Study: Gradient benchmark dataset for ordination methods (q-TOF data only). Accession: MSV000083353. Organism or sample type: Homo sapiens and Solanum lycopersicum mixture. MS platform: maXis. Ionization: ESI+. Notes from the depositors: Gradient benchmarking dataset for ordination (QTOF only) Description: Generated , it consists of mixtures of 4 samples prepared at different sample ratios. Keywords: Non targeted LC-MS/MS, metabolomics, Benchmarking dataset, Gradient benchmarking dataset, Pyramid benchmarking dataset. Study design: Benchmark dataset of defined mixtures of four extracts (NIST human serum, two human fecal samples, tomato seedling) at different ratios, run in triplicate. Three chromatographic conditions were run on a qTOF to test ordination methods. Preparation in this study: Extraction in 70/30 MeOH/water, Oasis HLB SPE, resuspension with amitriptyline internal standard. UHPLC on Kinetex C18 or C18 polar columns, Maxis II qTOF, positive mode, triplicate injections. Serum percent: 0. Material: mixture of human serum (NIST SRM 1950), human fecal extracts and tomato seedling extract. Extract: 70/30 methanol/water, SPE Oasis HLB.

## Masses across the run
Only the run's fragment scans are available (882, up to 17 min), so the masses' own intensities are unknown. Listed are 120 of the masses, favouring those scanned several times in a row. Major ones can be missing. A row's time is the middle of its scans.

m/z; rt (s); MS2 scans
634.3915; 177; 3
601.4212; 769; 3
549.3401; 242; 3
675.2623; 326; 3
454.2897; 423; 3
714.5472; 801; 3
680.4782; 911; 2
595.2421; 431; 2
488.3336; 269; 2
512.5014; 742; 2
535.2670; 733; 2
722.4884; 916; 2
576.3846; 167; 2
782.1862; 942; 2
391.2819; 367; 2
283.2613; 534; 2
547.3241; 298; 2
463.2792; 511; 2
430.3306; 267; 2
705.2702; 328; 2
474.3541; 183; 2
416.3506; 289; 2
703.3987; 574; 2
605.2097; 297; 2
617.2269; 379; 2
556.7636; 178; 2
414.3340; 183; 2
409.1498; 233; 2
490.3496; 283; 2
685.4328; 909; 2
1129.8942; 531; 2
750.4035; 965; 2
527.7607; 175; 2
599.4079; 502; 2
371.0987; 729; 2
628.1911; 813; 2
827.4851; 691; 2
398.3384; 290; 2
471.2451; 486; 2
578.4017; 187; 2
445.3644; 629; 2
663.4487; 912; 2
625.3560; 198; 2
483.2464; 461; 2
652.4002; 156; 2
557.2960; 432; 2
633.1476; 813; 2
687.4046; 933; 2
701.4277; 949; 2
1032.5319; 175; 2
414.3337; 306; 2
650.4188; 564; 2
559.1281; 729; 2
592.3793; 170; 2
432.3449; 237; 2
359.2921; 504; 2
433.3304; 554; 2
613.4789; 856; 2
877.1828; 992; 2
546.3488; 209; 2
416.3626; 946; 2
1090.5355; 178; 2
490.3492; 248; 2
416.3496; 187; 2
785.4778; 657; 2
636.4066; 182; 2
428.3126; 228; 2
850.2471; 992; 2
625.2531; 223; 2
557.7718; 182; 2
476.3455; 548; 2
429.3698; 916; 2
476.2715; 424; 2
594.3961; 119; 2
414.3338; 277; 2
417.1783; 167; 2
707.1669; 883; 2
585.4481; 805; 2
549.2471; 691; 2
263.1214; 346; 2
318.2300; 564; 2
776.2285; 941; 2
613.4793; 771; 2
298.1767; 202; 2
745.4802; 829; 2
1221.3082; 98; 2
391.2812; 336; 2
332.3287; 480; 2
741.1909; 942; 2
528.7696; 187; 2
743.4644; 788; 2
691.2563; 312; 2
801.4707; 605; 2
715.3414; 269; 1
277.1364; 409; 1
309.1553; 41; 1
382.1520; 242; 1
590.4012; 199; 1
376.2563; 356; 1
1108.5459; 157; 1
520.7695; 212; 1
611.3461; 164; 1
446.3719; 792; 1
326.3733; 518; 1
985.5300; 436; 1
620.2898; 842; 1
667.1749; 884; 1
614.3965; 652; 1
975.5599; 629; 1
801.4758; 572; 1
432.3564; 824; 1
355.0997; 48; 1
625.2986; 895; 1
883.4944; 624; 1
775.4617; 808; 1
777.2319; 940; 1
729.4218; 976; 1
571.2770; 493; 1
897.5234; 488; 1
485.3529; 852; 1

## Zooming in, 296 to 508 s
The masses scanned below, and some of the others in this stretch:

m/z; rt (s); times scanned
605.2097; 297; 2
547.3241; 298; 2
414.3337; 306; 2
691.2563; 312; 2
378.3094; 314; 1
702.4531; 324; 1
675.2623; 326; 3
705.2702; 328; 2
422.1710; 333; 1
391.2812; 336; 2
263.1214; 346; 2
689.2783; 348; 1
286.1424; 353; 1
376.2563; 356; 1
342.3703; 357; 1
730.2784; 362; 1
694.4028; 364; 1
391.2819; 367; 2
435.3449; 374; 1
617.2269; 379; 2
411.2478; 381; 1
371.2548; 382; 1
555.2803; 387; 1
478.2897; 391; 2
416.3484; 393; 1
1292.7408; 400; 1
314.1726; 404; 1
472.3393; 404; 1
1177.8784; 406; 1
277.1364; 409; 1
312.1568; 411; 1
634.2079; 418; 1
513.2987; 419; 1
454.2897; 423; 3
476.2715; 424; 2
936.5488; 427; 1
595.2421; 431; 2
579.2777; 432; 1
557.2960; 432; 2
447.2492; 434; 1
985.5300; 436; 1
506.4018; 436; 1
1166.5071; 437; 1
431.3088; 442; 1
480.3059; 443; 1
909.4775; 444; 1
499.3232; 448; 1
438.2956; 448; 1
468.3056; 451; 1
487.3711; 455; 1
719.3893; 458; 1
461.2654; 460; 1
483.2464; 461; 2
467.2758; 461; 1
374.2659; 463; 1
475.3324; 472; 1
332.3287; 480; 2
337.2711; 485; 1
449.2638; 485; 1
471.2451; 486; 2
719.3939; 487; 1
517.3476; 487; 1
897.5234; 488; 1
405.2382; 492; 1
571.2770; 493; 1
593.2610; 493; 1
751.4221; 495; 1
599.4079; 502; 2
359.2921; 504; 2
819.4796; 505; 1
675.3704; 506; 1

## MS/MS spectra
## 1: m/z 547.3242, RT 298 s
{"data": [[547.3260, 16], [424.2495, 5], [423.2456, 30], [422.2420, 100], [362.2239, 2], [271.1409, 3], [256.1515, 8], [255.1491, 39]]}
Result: C32H43N4O4+; most likely C32H42N4O4 as [M+H]+. No structure assigned. (p = 0.80).
Assigned peaks: 255.1491 C16H19N2O+; 422.2420 C25H32N3O3+; 547.3260 C32H43N4O4+ (precursor)

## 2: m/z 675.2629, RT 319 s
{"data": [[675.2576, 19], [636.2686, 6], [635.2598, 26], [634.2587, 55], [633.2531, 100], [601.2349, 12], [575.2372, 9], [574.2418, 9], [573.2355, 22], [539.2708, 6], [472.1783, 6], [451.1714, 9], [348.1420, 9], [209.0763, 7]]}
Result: Not annotated.

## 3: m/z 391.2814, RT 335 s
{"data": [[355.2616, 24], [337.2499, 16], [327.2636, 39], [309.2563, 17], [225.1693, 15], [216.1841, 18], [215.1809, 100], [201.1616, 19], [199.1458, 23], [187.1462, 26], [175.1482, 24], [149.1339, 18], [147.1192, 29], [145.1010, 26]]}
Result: Ion formula C24H39O4+; adduct and structure open. A better scan would help confirm this.

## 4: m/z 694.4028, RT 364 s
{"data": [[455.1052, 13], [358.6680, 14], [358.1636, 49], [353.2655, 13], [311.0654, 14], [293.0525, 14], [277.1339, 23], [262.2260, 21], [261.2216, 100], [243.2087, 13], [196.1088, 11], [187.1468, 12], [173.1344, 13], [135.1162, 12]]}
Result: Low-mass fragments fit 135.1162 C10H15+.

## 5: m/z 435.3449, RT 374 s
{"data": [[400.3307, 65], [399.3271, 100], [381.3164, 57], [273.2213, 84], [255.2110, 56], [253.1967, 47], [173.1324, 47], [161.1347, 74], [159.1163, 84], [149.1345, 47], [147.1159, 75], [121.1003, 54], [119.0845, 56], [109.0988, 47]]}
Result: Ion formula C27H47O4+; adduct and structure open.

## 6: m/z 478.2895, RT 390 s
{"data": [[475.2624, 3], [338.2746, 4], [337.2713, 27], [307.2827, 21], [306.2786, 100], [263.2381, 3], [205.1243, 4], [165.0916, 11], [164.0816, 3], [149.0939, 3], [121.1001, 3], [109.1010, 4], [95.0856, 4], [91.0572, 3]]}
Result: C23H45NO7P+; most likely C23H44NO7P as [M+H]+. No structure assigned. (p = 0.95). Class: Glycerophospholipids.
Assigned peaks: 165.0916 C10H13O2+; 306.2786 C20H36NO+; 337.2713 C21H37O3+

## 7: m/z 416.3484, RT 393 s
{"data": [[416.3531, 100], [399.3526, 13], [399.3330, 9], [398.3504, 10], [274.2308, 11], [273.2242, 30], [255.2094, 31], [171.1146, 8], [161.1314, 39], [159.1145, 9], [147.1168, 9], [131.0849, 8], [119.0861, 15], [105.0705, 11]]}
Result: [M+H]+ of C27H45NO2; best candidate, uncertain: Tomatidine, CC1CCC2(NC1)OC1CC3C4CCC5CC(O)CCC5(C)C4CCC3(C)C1C2C.

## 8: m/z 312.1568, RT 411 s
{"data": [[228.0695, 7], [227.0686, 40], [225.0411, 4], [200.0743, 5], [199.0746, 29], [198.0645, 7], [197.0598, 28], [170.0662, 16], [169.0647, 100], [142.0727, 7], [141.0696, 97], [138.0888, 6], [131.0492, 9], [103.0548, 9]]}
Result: Ion formula C19H22NO3+; adduct and structure open. (p = 1.00). Class: Benzodioxoles.
Assigned peaks: 103.0548 C8H7+; 131.0492 C9H7O+; 141.0696 C11H9+; 169.0647 C12H9O+; 197.0598 C13H9O2+; 199.0746 C13H11O2+; 227.0686 C14H11O3+ loss of C5H11N

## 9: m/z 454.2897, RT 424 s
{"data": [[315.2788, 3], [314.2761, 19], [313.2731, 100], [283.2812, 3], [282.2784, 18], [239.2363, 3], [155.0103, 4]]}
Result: Level 3: LPE 16:0 | C21H44NO7P | [M+H]+. Branching and the place of the chain on the backbone are not determined.
Assigned peaks: 282.2784 C18H36NO+; 313.2731 C19H37O3+

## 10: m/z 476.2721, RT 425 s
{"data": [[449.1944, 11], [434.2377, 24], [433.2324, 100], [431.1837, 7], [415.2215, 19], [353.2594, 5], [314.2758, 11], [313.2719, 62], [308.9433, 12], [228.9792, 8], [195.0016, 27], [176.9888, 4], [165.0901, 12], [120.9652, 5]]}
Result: Appears at about the same time as scan 9, and together they fit one molecule, C21H44NO7P, as [M+H]+ there and [M+Na]+ here. [M+Na]+ of C21H44NO7P. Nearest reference: LPE 16:0; the fit is partial.
Assigned peaks: 195.0016 C3H9NaO6P+; 313.2719 C19H37O3+; 415.2215 C19H37NaO6P+ loss of C2H7NO; 433.2324 C19H39NaO7P+ loss of C2H5N

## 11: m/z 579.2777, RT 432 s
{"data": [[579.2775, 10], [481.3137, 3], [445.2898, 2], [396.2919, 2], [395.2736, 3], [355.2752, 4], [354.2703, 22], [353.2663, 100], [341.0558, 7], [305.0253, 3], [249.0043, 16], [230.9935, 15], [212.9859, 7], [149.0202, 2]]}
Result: Probably SQMG 16:0, C25H48O11S, as [M+Na]+. (p = 0.88).
Assigned peaks: 230.9935 C6H8NaO6S+; 249.0043 C6H10NaO7S+; 579.2775 C25H48NaO11S+ (precursor)

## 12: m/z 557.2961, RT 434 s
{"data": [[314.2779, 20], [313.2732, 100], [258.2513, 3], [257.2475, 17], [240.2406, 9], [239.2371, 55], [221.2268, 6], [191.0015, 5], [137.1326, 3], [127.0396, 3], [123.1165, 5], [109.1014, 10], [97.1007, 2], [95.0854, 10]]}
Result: Comes out with scan 11, and the two masses fit one molecule, C25H48O11S, as [M+Na]+ there and [M+H]+ here. A weak lead: SQMG 16:0, C25H48O11S, [M+H]+. (p = 0.66).
Assigned peaks: 95.0854 C7H11+; 109.1014 C8H13+; 123.1165 C9H15+; 191.0015 C6H7O5S+; 221.2268 C16H29+; 239.2371 C16H31O+; 257.2475 C16H33O2+; 313.2732 C19H37O3+

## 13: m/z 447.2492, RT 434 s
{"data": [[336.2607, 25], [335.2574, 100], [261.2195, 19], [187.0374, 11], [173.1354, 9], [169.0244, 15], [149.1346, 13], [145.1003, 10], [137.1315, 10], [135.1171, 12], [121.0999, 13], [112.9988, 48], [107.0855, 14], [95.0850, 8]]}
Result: C22H40O7P+; most likely C22H39O7P as [M+H]+. No structure assigned. (p = 0.95).
Assigned peaks: 95.0850 C7H11+; 107.0855 C8H11+; 112.9988 CH6O4P+; 135.1171 C10H15+; 137.1315 C10H17+; 145.1003 C11H13+; 261.2195 C18H29O+; 335.2574 C21H35O3+
Chance of each structure for C22H39O7P [M+H]+: 0.11 CCC=CCC=CCC=CCCCCCCCC(=O)OCC(O)COP(=O)(O)OC (in silico); 0.04 CCC=CCC=CCC=CCCCCCCCC(=O)OC(CO)COP(=O)(O)OC (in silico); 0.85 none of these

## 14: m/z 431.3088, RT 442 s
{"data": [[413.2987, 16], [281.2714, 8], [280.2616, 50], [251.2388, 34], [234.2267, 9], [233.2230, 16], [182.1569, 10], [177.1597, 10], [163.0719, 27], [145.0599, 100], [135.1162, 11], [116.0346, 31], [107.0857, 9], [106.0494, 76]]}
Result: C22H43N2O6+; most likely C22H42N2O6 as [M+H]+. No structure assigned. (p = 0.96).
Assigned peaks: 106.0494 C3H8NO3+; 107.0857 C8H11+; 116.0346 C4H6NO3+; 135.1162 C10H15+; 145.0599 C5H9N2O3+; 163.0719 C5H11N2O4+; 177.1597 C8H21N2O2+; 233.2230 C12H29N2O2+; 280.2616 C18H34NO+; 413.2987 C22H41N2O5+ loss of H2O
Chance of each structure for C22H42N2O6 [M+H]+: 0.53 N-3-hydroxy-13-methyl-hexadecanoyl glycyl-serine, CC(C)CCCCCCCCCCCC(O)CC(=O)NCC(=O)NC(CO)C(=O)O; 0.04 CCCCCCCCCCCCCCC(O)CC(=O)NCC(=O)NC(CO)C(=O)O (in silico); 0.43 none of these

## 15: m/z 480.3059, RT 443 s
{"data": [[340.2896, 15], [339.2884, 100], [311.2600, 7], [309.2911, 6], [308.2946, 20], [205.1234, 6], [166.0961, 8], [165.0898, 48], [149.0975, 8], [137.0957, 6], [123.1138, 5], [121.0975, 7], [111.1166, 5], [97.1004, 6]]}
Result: Level 3: LPE 18:1 | C23H46NO7P | [M+H]+.
Assigned peaks: 97.1004 C7H13+; 111.1166 C8H15+; 137.0957 C9H13O+; 165.0898 C10H13O2+; 308.2946 C20H38NO+; 339.2884 C21H39O3+

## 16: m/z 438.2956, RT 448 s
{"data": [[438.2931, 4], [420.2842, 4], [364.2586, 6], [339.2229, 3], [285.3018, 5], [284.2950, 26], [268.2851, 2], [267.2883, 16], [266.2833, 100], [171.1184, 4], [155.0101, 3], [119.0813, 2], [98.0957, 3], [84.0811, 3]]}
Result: Level 3: C21H44NO6P | [M+H]+ | LPE O-16:1 or isomer.
Assigned peaks: 84.0811 C5H10N+; 98.0957 C6H12N+; 155.0101 C3H8O5P+; 266.2833 C18H36N+; 284.2950 C18H38NO+; 364.2586 C18H39NO4P+ loss of C3H6O2; 438.2931 C21H45NO6P+ (precursor)

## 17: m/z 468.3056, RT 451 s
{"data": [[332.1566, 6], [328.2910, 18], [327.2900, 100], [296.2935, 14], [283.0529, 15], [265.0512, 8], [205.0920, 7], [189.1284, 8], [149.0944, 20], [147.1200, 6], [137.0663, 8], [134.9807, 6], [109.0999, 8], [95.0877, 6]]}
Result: Level 3: LPE 17:0 | C22H46NO7P | [M+H]+.
Assigned peaks: 296.2935 C19H38NO+; 327.2900 C20H39O3+

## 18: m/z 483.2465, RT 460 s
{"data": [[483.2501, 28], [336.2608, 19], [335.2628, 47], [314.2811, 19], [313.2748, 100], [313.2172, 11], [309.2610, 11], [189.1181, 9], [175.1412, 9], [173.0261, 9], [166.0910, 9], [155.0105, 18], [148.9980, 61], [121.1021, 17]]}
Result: [M+Na]+ of C23H41O7P; a weak lead is CCC=CCC=CCC=CCCCCCCCC(=O)OCC(O)COP(=O)(O)OCC or something close to it. Another ion of the same compound would help confirm this. (p = 0.52).
Assigned peaks: 148.9980 C2H7NaO4P+; 313.2172 C21H29O2+; 313.2748 C19H37O3+; 483.2501 C23H41NaO7P+ (precursor)

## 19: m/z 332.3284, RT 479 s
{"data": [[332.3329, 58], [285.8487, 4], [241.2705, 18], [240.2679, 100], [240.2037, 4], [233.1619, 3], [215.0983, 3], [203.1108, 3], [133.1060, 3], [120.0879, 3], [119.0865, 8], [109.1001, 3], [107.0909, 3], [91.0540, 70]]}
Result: Candidate ion formulas, none certain: C23H42N+, score 0.46. Low-mass fragments fit 91.0540 C7H7+. Commonly read as 91.0540 (benzyl or tropylium), though other structures fit.

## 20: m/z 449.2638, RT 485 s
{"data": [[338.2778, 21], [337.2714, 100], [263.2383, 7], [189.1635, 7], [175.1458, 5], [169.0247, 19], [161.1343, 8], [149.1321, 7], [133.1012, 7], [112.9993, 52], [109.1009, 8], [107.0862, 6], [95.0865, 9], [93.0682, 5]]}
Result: [M+H]+ of C22H41O7P; a weak lead is CCCCCC=CCC=CCCCCCCCC(=O)OCC(O)COP(=O)(O)OC or something close to it. (p = 0.53). Class: Glycerophospholipids. A better scan would help confirm this.
Assigned peaks: 107.0862 C8H11+; 109.1009 C8H13+; 112.9993 CH6O4P+; 133.1012 C10H13+; 149.1321 C11H17+; 189.1635 C14H21+; 337.2714 C21H37O3+

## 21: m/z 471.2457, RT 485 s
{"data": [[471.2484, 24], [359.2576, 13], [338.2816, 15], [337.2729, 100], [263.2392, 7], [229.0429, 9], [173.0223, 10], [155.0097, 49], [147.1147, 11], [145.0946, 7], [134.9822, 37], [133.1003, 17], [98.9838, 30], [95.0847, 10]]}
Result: Comes out with scan 20, and the two masses fit one molecule, C22H41O7P, as [M+H]+ there and [M+Na]+ here. [M+Na]+ of C22H41O7P; a weak lead is CCCCCC=CCC=CCCCCCCCC(=O)OCC(O)COP(=O)(O)OC or something close to it. (p = 0.52).
Assigned peaks: 95.0847 C7H11+; 133.1003 C10H13+; 134.9822 CH5NaO4P+; 337.2729 C21H37O3+; 471.2484 C22H41NaO7P+ (precursor)
Chance of each structure for C22H41O7P [M+Na]+: 0.35 CCCCCC=CCC=CCCCCCCCC(=O)OCC(O)COP(=O)(O)OC; 0.04 CCCCCC=CCC=CCCCCCCCC(=O)OC(CO)COP(=O)(O)OC (in silico); 0.61 none of these

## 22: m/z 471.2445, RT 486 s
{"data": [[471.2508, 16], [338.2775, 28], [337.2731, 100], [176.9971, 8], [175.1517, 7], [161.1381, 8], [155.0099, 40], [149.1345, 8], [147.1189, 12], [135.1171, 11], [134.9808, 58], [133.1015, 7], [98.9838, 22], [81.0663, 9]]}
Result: Comes out with scan 20, and together they fit one molecule, C22H41O7P, as [M+H]+ there and [M+Na]+ here. [M+Na]+ of C22H41O7P; a weak lead is CCCCCC=CCC=CCCCCCCCC(=O)OCC(O)COP(=O)(O)OC or something close to it. A better scan would help confirm this. (p = 0.56).
Assigned peaks: 133.1015 C10H13+; 134.9808 CH5NaO4P+; 135.1171 C10H15+; 337.2731 C21H37O3+; 471.2508 C22H41NaO7P+ (precursor)

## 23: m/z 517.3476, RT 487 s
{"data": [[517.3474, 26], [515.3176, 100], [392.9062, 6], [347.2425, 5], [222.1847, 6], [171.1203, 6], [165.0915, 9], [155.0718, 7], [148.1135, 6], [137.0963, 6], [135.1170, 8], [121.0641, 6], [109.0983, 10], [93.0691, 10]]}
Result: Low-mass fragments fit 165.0915 C10H13O2+, 137.0963 C9H13O+, 135.1170 C10H15+, 93.0691 C7H9+.

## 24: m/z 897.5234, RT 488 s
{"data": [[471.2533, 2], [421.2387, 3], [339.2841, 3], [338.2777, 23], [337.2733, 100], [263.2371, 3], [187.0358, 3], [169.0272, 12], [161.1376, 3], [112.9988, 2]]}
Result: Comes out with scan 20, and the two masses fit one molecule, C22H41O7P, as [M+H]+ there and [2M+H]+ here. So this ion is probably C44H83O14P2+.
Assigned peaks: 337.2733 C21H37O3+

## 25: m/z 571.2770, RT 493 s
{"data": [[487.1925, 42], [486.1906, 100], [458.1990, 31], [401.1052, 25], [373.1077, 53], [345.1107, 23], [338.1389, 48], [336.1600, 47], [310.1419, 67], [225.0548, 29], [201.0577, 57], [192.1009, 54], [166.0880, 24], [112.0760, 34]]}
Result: [M+H]+ of C34H38N2O6; a weak lead is O=C(C1C=CC(c2ccc3c(c2)OCO3)C(C=Cc2ccc3c(c2)OCO3)C1C(=O)N1CCCCC1)N1CCCCC1 or something close to it. (p = 0.51). Class: Benzodioxoles.
Assigned peaks: 112.0760 C6H10NO+; 192.1009 C11H14NO2+; 225.0548 C14H9O3+; 310.1419 C19H20NO3+; 336.1600 C21H22NO3+; 338.1389 C20H20NO4+; 345.1107 C22H17O4+; 373.1077 C23H17O5+; 458.1990 C31H26N2O2+•; 486.1906 C29H28NO6+ loss of C5H11N
Chance of each structure for C34H38N2O6 [M+H]+: 0.21 O=C(C1C=CC(c2ccc3c(c2)OCO3)C(C=Cc2ccc3c(c2)OCO3)C1C(=O)N1CCCCC1)N1CCCCC1; 0.13 O=C(C1C=CC(c2ccc3c(c2)OCO3)C(C(=O)N2CCCCC2)C1C=Cc1ccc2c(c1)OCO2)N1CCCCC1; 0.05 Pipercyclobutanamide A(rel), O=C(C=CC1C(C=Cc2ccc3c(c2)OCO3)C(C(=O)N2CCCCC2)C1c1ccc2c(c1)OCO2)N1CCCCC1; 0.05 O=C(C=CC1C(c2ccc3c(c2)OCO3)C=CC(C(=O)N2CCCCC2)C1c1ccc2c(c1)OCO2)N1CCCCC1; 0.03 O=C(C1C(C=Cc2ccc3c(c2)OCO3)C(C=Cc2ccc3c(c2)OCO3)C1C(=O)N1CCCCC1)N1CCCCC1; 0.53 none of these

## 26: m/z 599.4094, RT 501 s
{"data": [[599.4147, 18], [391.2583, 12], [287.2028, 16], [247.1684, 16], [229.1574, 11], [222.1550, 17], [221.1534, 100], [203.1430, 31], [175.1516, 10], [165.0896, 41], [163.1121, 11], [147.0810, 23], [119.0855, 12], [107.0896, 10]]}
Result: Low-mass fragments fit 163.1121 C11H15O+, 119.0855 C9H11+.

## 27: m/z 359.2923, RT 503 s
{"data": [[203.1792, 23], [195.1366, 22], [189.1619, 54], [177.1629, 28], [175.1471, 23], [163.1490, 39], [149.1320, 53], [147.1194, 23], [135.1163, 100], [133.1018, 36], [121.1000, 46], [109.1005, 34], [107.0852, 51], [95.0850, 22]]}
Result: [M+H-H2O]+ of C24H40O3; probably Lithocholic acid, CC(CCC(=O)O)C1CCC2C3CCC4CC(O)CCC4(C)C3CCC12C or a near isomer. (p = 0.80).
Assigned peaks: 95.0850 C7H11+; 107.0852 C8H11+; 109.1005 C8H13+; 121.1000 C9H13+; 133.1018 C10H13+; 135.1163 C10H15+; 149.1320 C11H17+; 175.1471 C13H19+; 177.1629 C13H21+; 195.1366 C12H19O2+; 203.1792 C15H23+
Chance of each structure for C24H40O3 [M+H-H2O]+: 0.31 Lithocholic acid, CC(CCC(=O)O)C1CCC2C3CCC4CC(O)CCC4(C)C3CCC12C; 0.04 CC(CCC(=O)O)C1CCC2C3CCC4CCCC(O)C4(C)C3CCC12C; 0.03 7alpha-Hydroxy-5beta-cholan-24-oic Acid, CC(CCC(=O)O)C1CCC2C3C(O)CC4CCCCC4(C)C3CCC12C; 0.62 none of these

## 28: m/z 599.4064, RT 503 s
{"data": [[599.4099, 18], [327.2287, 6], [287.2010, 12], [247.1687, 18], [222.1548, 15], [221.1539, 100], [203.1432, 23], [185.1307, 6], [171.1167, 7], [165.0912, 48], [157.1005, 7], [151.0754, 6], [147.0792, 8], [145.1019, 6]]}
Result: Ion formula probably C40H55O4+. (p = 0.76). Class: Prenol lipids.
Assigned peaks: 145.1019 C11H13+; 151.0754 C9H11O2+; 157.1005 C12H13+; 165.0912 C10H13O2+; 171.1167 C13H15+; 203.1432 C14H19O+; 221.1539 C14H21O2+; 247.1687 C16H23O2+; 287.2010 C19H27O2+; 599.4099 C40H55O4+ (precursor)

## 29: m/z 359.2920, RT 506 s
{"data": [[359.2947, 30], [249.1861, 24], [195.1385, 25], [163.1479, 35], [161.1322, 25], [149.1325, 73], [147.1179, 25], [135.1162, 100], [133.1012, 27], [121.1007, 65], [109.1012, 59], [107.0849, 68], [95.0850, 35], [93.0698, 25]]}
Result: Ion formula C24H39O2+; adduct and structure open. (p = 1.00).
Assigned peaks: 93.0698 C7H9+; 95.0850 C7H11+; 107.0849 C8H11+; 109.1012 C8H13+; 121.1007 C9H13+; 133.1012 C10H13+; 135.1162 C10H15+; 149.1325 C11H17+; 161.1322 C12H17+; 163.1479 C12H19+; 195.1385 C12H19O2+; 359.2947 C24H39O2+ (precursor)

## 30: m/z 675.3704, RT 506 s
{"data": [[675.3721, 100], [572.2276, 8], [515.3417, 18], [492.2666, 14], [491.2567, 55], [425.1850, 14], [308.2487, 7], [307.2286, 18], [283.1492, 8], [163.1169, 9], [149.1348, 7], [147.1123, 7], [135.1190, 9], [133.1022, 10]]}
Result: Low-mass fragments fit 147.1123 C6H15N2O2+.

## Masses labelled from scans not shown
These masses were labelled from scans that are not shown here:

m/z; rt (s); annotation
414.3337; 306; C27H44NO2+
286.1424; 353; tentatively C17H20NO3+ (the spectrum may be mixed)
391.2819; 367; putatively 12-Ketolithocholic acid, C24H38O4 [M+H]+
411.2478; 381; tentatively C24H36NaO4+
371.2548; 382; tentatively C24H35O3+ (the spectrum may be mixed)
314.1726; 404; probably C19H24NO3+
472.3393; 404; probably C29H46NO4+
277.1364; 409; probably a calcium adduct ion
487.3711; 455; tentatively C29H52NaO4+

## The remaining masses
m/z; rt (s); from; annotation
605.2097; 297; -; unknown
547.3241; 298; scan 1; probably C32H42N4O4 [M+H]+
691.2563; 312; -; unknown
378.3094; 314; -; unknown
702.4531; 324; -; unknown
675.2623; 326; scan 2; unknown
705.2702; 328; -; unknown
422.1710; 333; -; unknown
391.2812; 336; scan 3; probably C24H39O4+
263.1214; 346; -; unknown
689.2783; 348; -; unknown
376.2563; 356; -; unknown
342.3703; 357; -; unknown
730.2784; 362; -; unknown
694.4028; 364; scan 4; unknown
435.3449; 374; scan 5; probably C27H47O4+
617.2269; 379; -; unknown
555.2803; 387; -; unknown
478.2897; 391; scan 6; probably C23H44NO7P [M+H]+
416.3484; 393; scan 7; tentatively Tomatidine, C27H45NO2 [M+H]+
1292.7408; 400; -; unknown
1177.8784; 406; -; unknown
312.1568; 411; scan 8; C19H22NO3+
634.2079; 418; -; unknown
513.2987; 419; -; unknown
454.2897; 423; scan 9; LPE 16:0, C21H44NO7P [M+H]+
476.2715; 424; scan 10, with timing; probably [M+Na]+ of the molecule that gives 454.2897 (LPE 16:0)
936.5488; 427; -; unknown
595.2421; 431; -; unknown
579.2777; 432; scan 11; likely SQMG 16:0, C25H48O11S [M+Na]+
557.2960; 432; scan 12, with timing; probably [M+H]+ of the molecule that gives 579.2777 (likely SQMG 16:0)
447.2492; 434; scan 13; probably C22H39O7P [M+H]+
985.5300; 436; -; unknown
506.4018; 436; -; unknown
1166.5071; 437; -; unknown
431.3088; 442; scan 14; probably C22H42N2O6 [M+H]+
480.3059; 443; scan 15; LPE 18:1, C23H46NO7P [M+H]+
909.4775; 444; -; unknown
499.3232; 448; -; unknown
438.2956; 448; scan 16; tentatively LPE O-16:1 or an isomer, C21H44NO6P [M+H]+
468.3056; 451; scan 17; LPE 17:0, C22H46NO7P [M+H]+
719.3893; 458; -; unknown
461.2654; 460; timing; probably [M+H]+ of the molecule that gives 483.2464 (tentatively CCC=CCC=CCC=CCCCCCCCC(=O)OCC(O)COP(=O)(O)OCC or an isomer)
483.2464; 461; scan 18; tentatively CCC=CCC=CCC=CCCCCCCCC(=O)OCC(O)COP(=O)(O)OCC or an isomer, C23H41O7P [M+Na]+
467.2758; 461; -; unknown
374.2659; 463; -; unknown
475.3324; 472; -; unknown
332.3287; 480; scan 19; unknown
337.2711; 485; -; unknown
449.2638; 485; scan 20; tentatively CCCCCC=CCC=CCCCCCCCC(=O)OCC(O)COP(=O)(O)OC or an isomer, C22H41O7P [M+H]+
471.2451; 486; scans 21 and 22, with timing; probably [M+Na]+ of the molecule that gives 449.2638 (tentatively CCCCCC=CCC=CCCCCCCCC(=O)OCC(O)COP(=O)(O)OC or an isomer)
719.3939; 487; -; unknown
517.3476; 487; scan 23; unknown
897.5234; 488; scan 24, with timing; probably [2M+H]+ of the molecule that gives 449.2638 (tentatively CCCCCC=CCC=CCCCCCCCC(=O)OCC(O)COP(=O)(O)OC or an isomer)
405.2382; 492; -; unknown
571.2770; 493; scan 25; tentatively O=C(C1C=CC(c2ccc3c(c2)OCO3)C(C=Cc2ccc3c(c2)OCO3)C1C(=O)N1CCCCC1)N1CCCCC1 or an isomer, C34H38N2O6 [M+H]+
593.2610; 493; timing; probably [M+Na]+ of the molecule that gives 571.2770 (C34H38N2O6)
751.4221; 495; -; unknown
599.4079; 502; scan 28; tentatively C40H55O4+
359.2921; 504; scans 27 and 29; likely Lithocholic acid or an isomer, C24H40O3 [M+H-H2O]+
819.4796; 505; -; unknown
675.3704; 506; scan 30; unknown

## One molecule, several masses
- At 423 s, 2 masses probably come from one molecule, LPE 16:0 (C21H44NO7P): 454.2897 [M+H]+ and 476.2715 [M+Na]+.
- At 432 s, 2 masses probably come from one molecule, likely SQMG 16:0 (C25H48O11S): 579.2777 [M+Na]+ and 557.2960 [M+H]+.
- At 461 s, 2 masses probably come from one molecule, tentatively CCC=CCC=CCC=CCCCCCCCC(=O)OCC(O)COP(=O)(O)OCC or an isomer (C23H41O7P): 483.2464 [M+Na]+ and 461.2654 [M+H]+.
- At 485 s, 3 masses probably come from one molecule, tentatively CCCCCC=CCC=CCCCCCCCC(=O)OCC(O)COP(=O)(O)OC or an isomer (C22H41O7P): 449.2638 [M+H]+, 471.2451 [M+Na]+ and 897.5234 [2M+H]+.
- At 493 s, 2 masses probably come from one molecule, tentatively O=C(C1C=CC(c2ccc3c(c2)OCO3)C(C=Cc2ccc3c(c2)OCO3)C1C(=O)N1CCCCC1)N1CCCCC1 or an isomer (C34H38N2O6): 571.2770 [M+H]+ and 593.2610 [M+Na]+.